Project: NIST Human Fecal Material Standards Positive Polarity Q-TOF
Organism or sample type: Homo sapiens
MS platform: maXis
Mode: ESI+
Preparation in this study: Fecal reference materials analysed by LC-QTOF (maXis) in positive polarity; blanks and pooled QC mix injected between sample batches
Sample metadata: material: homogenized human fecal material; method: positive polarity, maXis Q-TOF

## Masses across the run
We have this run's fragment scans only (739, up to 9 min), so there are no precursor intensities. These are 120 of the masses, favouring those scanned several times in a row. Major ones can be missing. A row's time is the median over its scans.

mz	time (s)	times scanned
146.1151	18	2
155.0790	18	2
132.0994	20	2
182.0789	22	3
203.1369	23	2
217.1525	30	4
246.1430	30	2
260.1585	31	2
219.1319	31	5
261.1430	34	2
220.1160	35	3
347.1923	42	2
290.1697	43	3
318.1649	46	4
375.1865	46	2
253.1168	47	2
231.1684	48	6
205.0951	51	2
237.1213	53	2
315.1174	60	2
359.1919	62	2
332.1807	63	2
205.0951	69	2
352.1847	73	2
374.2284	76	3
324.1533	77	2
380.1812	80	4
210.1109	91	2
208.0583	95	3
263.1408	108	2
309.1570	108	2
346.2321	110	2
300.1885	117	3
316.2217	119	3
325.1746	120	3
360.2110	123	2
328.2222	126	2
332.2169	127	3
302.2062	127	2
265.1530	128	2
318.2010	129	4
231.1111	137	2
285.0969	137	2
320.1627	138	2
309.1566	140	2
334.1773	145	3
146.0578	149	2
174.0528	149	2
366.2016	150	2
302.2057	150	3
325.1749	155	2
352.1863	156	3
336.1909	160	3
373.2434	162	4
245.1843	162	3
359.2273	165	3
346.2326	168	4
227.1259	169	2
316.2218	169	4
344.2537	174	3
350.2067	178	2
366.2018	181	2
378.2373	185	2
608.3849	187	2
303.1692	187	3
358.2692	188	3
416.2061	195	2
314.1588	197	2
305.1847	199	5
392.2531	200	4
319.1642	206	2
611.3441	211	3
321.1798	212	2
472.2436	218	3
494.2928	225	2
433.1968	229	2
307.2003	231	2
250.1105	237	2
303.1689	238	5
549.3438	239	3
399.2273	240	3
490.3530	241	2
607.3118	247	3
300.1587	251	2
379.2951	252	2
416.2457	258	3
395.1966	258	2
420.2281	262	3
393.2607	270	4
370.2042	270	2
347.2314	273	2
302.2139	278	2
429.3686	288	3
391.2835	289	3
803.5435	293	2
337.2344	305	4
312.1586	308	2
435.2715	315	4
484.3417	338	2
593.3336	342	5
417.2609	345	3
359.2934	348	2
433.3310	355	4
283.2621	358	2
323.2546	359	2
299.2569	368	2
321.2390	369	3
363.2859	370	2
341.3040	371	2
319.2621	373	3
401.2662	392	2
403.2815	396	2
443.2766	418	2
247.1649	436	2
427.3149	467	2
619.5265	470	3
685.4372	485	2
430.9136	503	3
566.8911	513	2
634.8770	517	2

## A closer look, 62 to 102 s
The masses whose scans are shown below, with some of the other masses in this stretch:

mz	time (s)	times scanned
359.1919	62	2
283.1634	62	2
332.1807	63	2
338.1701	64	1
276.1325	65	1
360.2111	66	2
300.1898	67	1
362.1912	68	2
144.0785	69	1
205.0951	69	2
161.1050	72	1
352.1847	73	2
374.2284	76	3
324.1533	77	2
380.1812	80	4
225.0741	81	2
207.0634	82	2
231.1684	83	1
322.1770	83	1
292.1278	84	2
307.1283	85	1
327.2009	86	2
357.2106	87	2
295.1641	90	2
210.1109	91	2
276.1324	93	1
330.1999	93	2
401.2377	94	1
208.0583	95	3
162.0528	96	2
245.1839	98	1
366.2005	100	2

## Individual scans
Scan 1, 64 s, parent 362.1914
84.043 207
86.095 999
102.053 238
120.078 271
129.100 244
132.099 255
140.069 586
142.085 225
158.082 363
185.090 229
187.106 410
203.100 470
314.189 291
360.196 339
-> Assigned product ions: 203.100 C8H15N2O4+, 140.069 C7H10NO2+, 86.095 C5H12N+. Likely formula C15H27N3O7 ([M+H]+, ion C15H28N3O7+).

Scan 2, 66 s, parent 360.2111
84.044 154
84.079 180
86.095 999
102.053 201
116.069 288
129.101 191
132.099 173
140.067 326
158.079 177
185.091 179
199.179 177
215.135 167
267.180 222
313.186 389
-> Fragments: 116.069 C5H10NO2+, 86.095 C5H12N+. Likely formula C16H29N3O6 ([M+H]+, ion C16H30N3O6+).

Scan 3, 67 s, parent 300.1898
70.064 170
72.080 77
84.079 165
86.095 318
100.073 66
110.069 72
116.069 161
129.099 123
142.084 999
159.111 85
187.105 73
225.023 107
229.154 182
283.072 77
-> Candidate ion formulas, none certain: C14H26N3O4+, score 0.29. Small ions: 116.069 C5H10NO2+, 86.095 C5H12N+, 84.079 C5H10N+, 72.080 C4H10N+, 70.064 C4H8N+. Often a marker: 86.095 (leucine or isoleucine immonium), 84.079 (lysine or pipecolate immonium), 70.064 (proline immonium); isomers are possible.

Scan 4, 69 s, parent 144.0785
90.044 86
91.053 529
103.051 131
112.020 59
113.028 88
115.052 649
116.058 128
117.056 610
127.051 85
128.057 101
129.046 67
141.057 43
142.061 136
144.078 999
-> Losses from the precursor: NH3 to 127.051.

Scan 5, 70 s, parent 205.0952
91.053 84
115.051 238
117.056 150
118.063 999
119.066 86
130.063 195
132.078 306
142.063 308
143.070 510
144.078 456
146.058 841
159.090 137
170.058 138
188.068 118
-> Assigned ions: 146.058 C9H8NO+, 144.078 C10H10N+, 118.063 C8H8N+. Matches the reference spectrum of Tryptophan. Formula C11H12N2O2, ion [M+H]+, structure NC(Cc1c[nH]c2ccccc12)C(=O)O. Compound class: Organoheterocyclic compounds / Indoles and derivatives.

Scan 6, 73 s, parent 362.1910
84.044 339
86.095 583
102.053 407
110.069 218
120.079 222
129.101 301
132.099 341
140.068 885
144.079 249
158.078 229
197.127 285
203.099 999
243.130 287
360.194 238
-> Fragments: 203.099 C8H15N2O4+, 140.068 C7H10NO2+, 102.053 C4H8NO2+, 86.095 C5H12N+. Likely formula C15H27N3O7 ([M+H]+, ion C15H28N3O7+).

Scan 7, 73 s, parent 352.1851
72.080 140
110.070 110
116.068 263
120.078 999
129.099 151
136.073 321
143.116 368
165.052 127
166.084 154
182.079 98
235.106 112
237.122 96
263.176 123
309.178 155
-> Assigned ions: 143.116 C7H15N2O+, 136.073 C8H10NO+. Likely formula C17H25N3O5 ([M+H]+, ion C17H26N3O5+).

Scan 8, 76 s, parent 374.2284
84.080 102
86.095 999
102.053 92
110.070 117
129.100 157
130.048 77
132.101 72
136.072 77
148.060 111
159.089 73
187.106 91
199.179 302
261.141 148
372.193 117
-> Fragments: 261.141 C11H21N2O5+, 199.179 C11H23N2O+, 129.100 C6H13N2O+, 86.095 C5H12N+. Likely formula C17H31N3O6 ([M+H]+, ion C17H32N3O6+).
Possible structures for C17H31N3O6 [M+H]+ (probability):
Leu-Leu-Glu, CC(C)CC(N)C(=O)NC(CC(C)C)C(=O)NC(CCC(=O)O)C(=O)O (0.09)
Ile-Ile-Glu, CCC(C)C(N)C(=O)NC(C(=O)NC(CCC(=O)O)C(=O)O)C(C)CC (0.05)
other (0.86)

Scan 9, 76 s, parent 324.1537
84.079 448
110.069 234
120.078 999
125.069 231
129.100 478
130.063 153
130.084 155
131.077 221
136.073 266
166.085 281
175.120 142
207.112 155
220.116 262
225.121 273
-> [M+H]+ of C15H21N3O5; a weak lead is Ser-Ala-Phe, CC(NC(=O)C(N)CO)C(=O)NC(Cc1ccccc1)C(=O)O or something close to it. A better scan would help confirm this.
Possible structures for C15H21N3O5 [M+H]+ (probability):
Ser-Ala-Phe, CC(NC(=O)C(N)CO)C(=O)NC(Cc1ccccc1)C(=O)O (0.11)
Ala-Ser-Phe, CC(N)C(=O)NC(CO)C(=O)NC(Cc1ccccc1)C(=O)O (0.05)
other (0.84)

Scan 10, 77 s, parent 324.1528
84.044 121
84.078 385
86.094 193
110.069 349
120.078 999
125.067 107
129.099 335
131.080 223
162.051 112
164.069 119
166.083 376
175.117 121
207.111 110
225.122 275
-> [M+H]+ of C15H21N3O5; a weak lead is Ser-Ala-Phe, CC(NC(=O)C(N)CO)C(=O)NC(Cc1ccccc1)C(=O)O or something close to it. A better scan would help confirm this.
Possible structures for C15H21N3O5 [M+H]+ (probability):
Ser-Ala-Phe, CC(NC(=O)C(N)CO)C(=O)NC(Cc1ccccc1)C(=O)O (0.10)
Ala-Ser-Phe, CC(N)C(=O)NC(CO)C(=O)NC(Cc1ccccc1)C(=O)O (0.05)
other (0.85)

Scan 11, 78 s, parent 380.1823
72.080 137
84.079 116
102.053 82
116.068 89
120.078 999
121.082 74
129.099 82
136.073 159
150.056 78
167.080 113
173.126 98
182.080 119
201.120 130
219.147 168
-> Assigned product ions: 219.147 C13H19N2O+, 201.120 C9H17N2O3+, 182.080 C9H12NO3+, 167.080 C8H11N2O2+, 84.079 C5H10N+, 72.080 C4H10N+. Likely formula C18H25N3O6 ([M+H]+, ion C18H26N3O6+).
Possible structures for C18H25N3O6 [M+H]+ (probability):
Val-Phe-Asp, CC(C)C(N)C(=O)NC(Cc1ccccc1)C(=O)NC(CC(=O)O)C(=O)O (0.20)
other (0.80)

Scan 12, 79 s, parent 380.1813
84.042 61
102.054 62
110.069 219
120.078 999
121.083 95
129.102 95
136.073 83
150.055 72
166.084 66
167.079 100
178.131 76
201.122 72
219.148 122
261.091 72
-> Fragment formulas: 219.148 C13H19N2O+, 167.079 C8H11N2O2+. Likely formula C18H25N3O6 ([M+H]+, ion C18H26N3O6+).
Possible structures for C18H25N3O6 [M+H]+ (probability):
Val-Phe-Asp, CC(C)C(N)C(=O)NC(Cc1ccccc1)C(=O)NC(CC(=O)O)C(=O)O (0.14)
other (0.86)

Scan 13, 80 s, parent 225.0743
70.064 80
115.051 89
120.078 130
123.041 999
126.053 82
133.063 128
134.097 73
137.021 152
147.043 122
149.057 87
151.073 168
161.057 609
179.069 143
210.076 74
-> Fragment formulas: 161.057 C10H9O2+, 151.073 C9H11O2+. Likely formula C11H12O5 ([M+H]+, ion C11H13O5+).

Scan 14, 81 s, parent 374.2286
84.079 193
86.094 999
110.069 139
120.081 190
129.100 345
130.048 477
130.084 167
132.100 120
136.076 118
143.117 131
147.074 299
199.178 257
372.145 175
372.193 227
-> Tentative composition C17H32N3O6+.
Possible structures for C17H31N3O6 [M+H]+ (probability):
Leu-Leu-Glu, CC(C)CC(N)C(=O)NC(CC(C)C)C(=O)NC(CCC(=O)O)C(=O)O (0.22)
Ile-Ile-Glu, CCC(C)C(N)C(=O)NC(C(=O)NC(CCC(=O)O)C(=O)O)C(C)CC (0.09)
Ile-Leu-Glu, CCC(C)C(N)C(=O)NC(CC(C)C)C(=O)NC(CCC(=O)O)C(=O)O (0.06)
Leu-Glu-Ile, CCC(C)C(NC(=O)C(CCC(=O)O)NC(=O)C(N)CC(C)C)C(=O)O (0.06)
Ile-Glu-Ile, CCC(C)C(N)C(=O)NC(CCC(=O)O)C(=O)NC(C(=O)O)C(C)CC (0.05)
other (0.52)

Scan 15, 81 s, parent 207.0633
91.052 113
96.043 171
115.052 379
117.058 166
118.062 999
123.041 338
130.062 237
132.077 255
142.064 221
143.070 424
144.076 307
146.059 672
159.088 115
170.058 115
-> Tentative composition C11H11O4+. This ion alone may not settle the call.

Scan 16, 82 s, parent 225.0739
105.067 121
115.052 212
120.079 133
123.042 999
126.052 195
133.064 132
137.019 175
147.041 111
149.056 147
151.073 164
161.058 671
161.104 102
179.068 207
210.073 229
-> Losses from the precursor: CH2O2 to 179.068, CH2O2 + H2O to 161.058, C2H2O3 to 151.073.

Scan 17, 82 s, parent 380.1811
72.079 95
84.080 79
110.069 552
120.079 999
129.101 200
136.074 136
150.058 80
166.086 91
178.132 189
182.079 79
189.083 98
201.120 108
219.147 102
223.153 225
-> Fragment formulas: 178.132 C10H16N3+, 129.101 C6H13N2O+, 110.069 C5H8N3+. Likely formula C18H25N3O6 ([M+H]+, ion C18H26N3O6+).
Possible structures for C18H25N3O6 [M+H]+ (probability):
Val-Phe-Asp, CC(C)C(N)C(=O)NC(Cc1ccccc1)C(=O)NC(CC(=O)O)C(=O)O (0.20)
other (0.80)

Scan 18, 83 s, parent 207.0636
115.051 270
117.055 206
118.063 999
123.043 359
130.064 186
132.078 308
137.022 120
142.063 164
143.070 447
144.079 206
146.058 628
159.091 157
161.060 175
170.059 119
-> Small ions: 130.064 C9H8N+. Often a marker: 130.064 (indole methylene); isomers are possible.

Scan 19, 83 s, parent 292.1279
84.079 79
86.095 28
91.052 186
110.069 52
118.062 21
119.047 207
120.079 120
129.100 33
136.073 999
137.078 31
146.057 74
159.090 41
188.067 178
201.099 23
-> Assigned ions: 188.067 C11H10NO2+, 146.057 C9H8NO+, 136.073 C8H10NO+, 119.047 C8H7O+, 91.052 C7H7+, 84.079 C5H10N+. Ion formula C14H18N3O4+; adduct and structure open. Class: Carboxylic acids and derivatives.

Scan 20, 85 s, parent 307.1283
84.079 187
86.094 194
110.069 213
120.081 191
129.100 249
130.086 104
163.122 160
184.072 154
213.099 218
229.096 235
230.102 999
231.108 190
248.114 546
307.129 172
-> Tentative composition C15H19N2O5+. This ion alone may not settle the call.

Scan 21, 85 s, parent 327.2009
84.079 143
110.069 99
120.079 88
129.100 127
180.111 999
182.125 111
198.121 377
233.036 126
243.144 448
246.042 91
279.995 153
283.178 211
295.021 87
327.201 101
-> Small ions: 84.079 C5H10N+.

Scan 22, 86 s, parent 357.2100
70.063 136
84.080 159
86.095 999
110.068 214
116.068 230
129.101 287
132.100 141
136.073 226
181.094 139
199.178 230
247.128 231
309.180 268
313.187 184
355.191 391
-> Small ions: 86.095 C5H12N+, 84.080 C5H10N+. Often a marker: 86.095 (leucine or isoleucine immonium), 84.080 (lysine or pipecolate immonium); isomers are possible.

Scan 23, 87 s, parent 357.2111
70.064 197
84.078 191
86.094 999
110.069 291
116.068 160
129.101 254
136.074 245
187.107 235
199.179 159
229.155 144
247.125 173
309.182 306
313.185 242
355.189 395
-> Tentative composition C16H29N4O5+. The call may need more than this one scan.

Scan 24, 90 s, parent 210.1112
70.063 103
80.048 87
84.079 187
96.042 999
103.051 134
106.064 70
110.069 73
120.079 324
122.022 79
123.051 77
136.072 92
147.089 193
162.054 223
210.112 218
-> Peaks explained: 162.054 C9H8NO2+, 96.042 C5H6NO+, 84.079 C5H10N+, 80.048 C5H6N+. Tentative composition C11H16NO3+.

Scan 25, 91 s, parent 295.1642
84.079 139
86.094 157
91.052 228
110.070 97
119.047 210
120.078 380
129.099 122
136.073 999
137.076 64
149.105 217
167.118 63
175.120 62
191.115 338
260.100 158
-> Fragments: 191.115 C11H15N2O+, 149.105 C9H13N2+, 136.073 C8H10NO+, 119.047 C8H7O+, 91.052 C7H7+, 86.094 C5H12N+. [M+H]+ of C15H22N2O4; probably H-Tyr-Leu-OH, CC(C)CC(NC(=O)C(N)Cc1ccc(O)cc1)C(=O)O or a near isomer. Class: Carboxylic acids and derivatives.

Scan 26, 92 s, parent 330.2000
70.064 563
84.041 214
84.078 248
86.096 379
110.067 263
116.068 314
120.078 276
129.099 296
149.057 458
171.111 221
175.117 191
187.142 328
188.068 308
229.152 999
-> Assigned ions: 229.152 C11H21N2O3+, 187.142 C9H19N2O2+, 86.096 C5H12N+, 70.064 C4H8N+. Tentative composition C15H28N3O5+.
Possible structures for C15H27N3O5 [M+H]+ (probability):
Thr-Pro-Ile, CCC(C)C(NC(=O)C1CCCN1C(=O)C(N)C(C)O)C(=O)O (0.22)
Thr-Leu-Pro, CC(C)CC(NC(=O)C(N)C(C)O)C(=O)N1CCCC1C(=O)O (0.06)
Thr-Ile-Pro, CCC(C)C(NC(=O)C(N)C(C)O)C(=O)N1CCCC1C(=O)O (0.06)
Leu-Thr-Pro, CC(C)CC(N)C(=O)NC(C(=O)N1CCCC1C(=O)O)C(C)O (0.06)
Ile-Thr-Pro, CCC(C)C(N)C(=O)NC(C(=O)N1CCCC1C(=O)O)C(C)O (0.04)
other (0.56)

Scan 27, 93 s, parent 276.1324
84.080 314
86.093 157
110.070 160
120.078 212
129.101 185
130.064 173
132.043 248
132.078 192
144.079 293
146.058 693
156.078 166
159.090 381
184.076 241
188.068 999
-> [M+H]+ of C14H17N3O3; a weak lead is Alanyl-tryptophan, CC(N)C(=O)NC(Cc1c[nH]c2ccccc12)C(=O)O or something close to it. Class: Carboxylic acids and derivatives. A better scan would help confirm this.
Possible structures for C14H17N3O3 [M+H]+ (probability):
Alanyl-tryptophan, CC(N)C(=O)NC(Cc1c[nH]c2ccccc12)C(=O)O (0.33)
other (0.67)

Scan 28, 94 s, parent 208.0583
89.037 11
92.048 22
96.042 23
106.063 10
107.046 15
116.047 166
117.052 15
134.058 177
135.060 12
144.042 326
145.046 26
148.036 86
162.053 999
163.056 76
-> Fragment formulas: 162.053 C9H8NO2+, 144.042 C9H6NO+, 134.058 C8H8NO+, 116.047 C8H6N+. Likely formula C10H9NO4 ([M+H]+, ion C10H10NO4+). Class: Indoles and derivatives.
Possible structures for C10H9NO4 [M+H]+ (probability):
2-(7-hydroxy-2-oxo-1,3-dihydroindol-3-yl)acetic acid, O=C(O)CC1C(=O)Nc2c(O)cccc21 (0.14)
2-(6-hydroxy-2-oxo-1,3-dihydroindol-3-yl)acetic acid, O=C(O)CC1C(=O)Nc2cc(O)ccc21 (0.05)
2-(5-hydroxy-2-oxo-1,3-dihydroindol-3-yl)acetic acid, O=C(O)CC1C(=O)Nc2ccc(O)cc21 (in silico) (0.03)
other (0.78)

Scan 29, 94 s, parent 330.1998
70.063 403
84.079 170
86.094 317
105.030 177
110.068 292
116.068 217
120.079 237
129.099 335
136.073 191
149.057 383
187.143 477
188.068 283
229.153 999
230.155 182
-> Tentative composition C15H28N3O5+.
Possible structures for C15H27N3O5 [M+H]+ (probability):
Thr-Pro-Ile, CCC(C)C(NC(=O)C1CCCN1C(=O)C(N)C(C)O)C(=O)O (0.22)
Thr-Pro-Leu, CC(C)CC(NC(=O)C1CCCN1C(=O)C(N)C(C)O)C(=O)O (0.07)
Thr-Ile-Pro, CCC(C)C(NC(=O)C(N)C(C)O)C(=O)N1CCCC1C(=O)O (0.04)
other (0.67)

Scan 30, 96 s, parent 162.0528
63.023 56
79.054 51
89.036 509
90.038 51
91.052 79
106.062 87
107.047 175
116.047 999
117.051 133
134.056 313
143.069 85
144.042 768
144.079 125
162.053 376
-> Fragments: 144.042 C9H6NO+, 116.047 C8H6N+. Likely formula C9H7NO2 ([M+H]+, ion C9H8NO2+). Class: Quinolines and derivatives.
Possible structures for C9H7NO2 [M+H]+ (probability):
2,8-Quinolinediol, O=c1ccc2cccc(O)c2[nH]1 (0.14)
quinoline-2,6-diol, Oc1ccc2nc(O)ccc2c1 (0.04)
Quinoline-4,8-diol, Oc1ccnc2c(O)cccc12 (0.04)
other (0.78)

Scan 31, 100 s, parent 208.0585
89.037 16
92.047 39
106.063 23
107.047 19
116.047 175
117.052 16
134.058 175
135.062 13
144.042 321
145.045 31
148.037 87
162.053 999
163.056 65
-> Peaks explained: 162.053 C9H8NO2+, 148.037 C8H6NO2+, 144.042 C9H6NO+, 134.058 C8H8NO+, 116.047 C8H6N+. Likely formula C10H9NO4 ([M+H]+, ion C10H10NO4+). Class: Indoles and derivatives.
Possible structures for C10H9NO4 [M+H]+ (probability):
2-(7-hydroxy-2-oxo-1,3-dihydroindol-3-yl)acetic acid, O=C(O)CC1C(=O)Nc2c(O)cccc21 (0.14)
2-(6-hydroxy-2-oxo-1,3-dihydroindol-3-yl)acetic acid, O=C(O)CC1C(=O)Nc2cc(O)ccc21 (0.05)
2-(5-hydroxy-2-oxo-1,3-dihydroindol-3-yl)acetic acid, O=C(O)CC1C(=O)Nc2ccc(O)cc21 (in silico) (0.03)
other (0.78)

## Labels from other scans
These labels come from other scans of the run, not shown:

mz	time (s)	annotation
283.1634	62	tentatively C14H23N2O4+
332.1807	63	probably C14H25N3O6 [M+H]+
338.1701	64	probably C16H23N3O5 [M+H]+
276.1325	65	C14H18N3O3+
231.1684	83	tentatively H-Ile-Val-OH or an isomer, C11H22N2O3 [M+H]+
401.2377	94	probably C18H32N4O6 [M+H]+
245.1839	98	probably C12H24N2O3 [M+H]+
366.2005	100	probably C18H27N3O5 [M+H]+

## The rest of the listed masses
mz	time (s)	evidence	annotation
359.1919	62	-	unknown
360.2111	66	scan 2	probably C16H29N3O6 [M+H]+
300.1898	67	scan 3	unknown
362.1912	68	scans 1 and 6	probably C15H27N3O7 [M+H]+
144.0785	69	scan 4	unknown
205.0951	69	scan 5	putatively Tryptophan, C11H12N2O2 [M+H]+
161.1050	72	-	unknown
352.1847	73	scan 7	probably C17H25N3O5 [M+H]+
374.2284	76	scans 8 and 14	probably C17H31N3O6 [M+H]+
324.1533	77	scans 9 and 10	tentatively Ser-Ala-Phe or an isomer, C15H21N3O5 [M+H]+
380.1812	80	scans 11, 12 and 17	probably C18H25N3O6 [M+H]+
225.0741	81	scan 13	probably C11H12O5 [M+H]+
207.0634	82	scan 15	tentatively C11H11O4+
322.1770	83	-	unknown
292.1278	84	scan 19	C14H18N3O4+
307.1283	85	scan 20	tentatively C15H19N2O5+
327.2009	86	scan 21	unknown
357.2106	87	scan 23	tentatively C16H29N4O5+
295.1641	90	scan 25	likely H-Tyr-Leu-OH or an isomer, C15H22N2O4 [M+H]+
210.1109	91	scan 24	tentatively C11H16NO3+
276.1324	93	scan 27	tentatively Alanyl-tryptophan or an isomer, C14H17N3O3 [M+H]+
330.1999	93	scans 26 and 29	tentatively C15H28N3O5+
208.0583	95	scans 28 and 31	probably C10H9NO4 [M+H]+
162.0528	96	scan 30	probably C9H7NO2 [M+H]+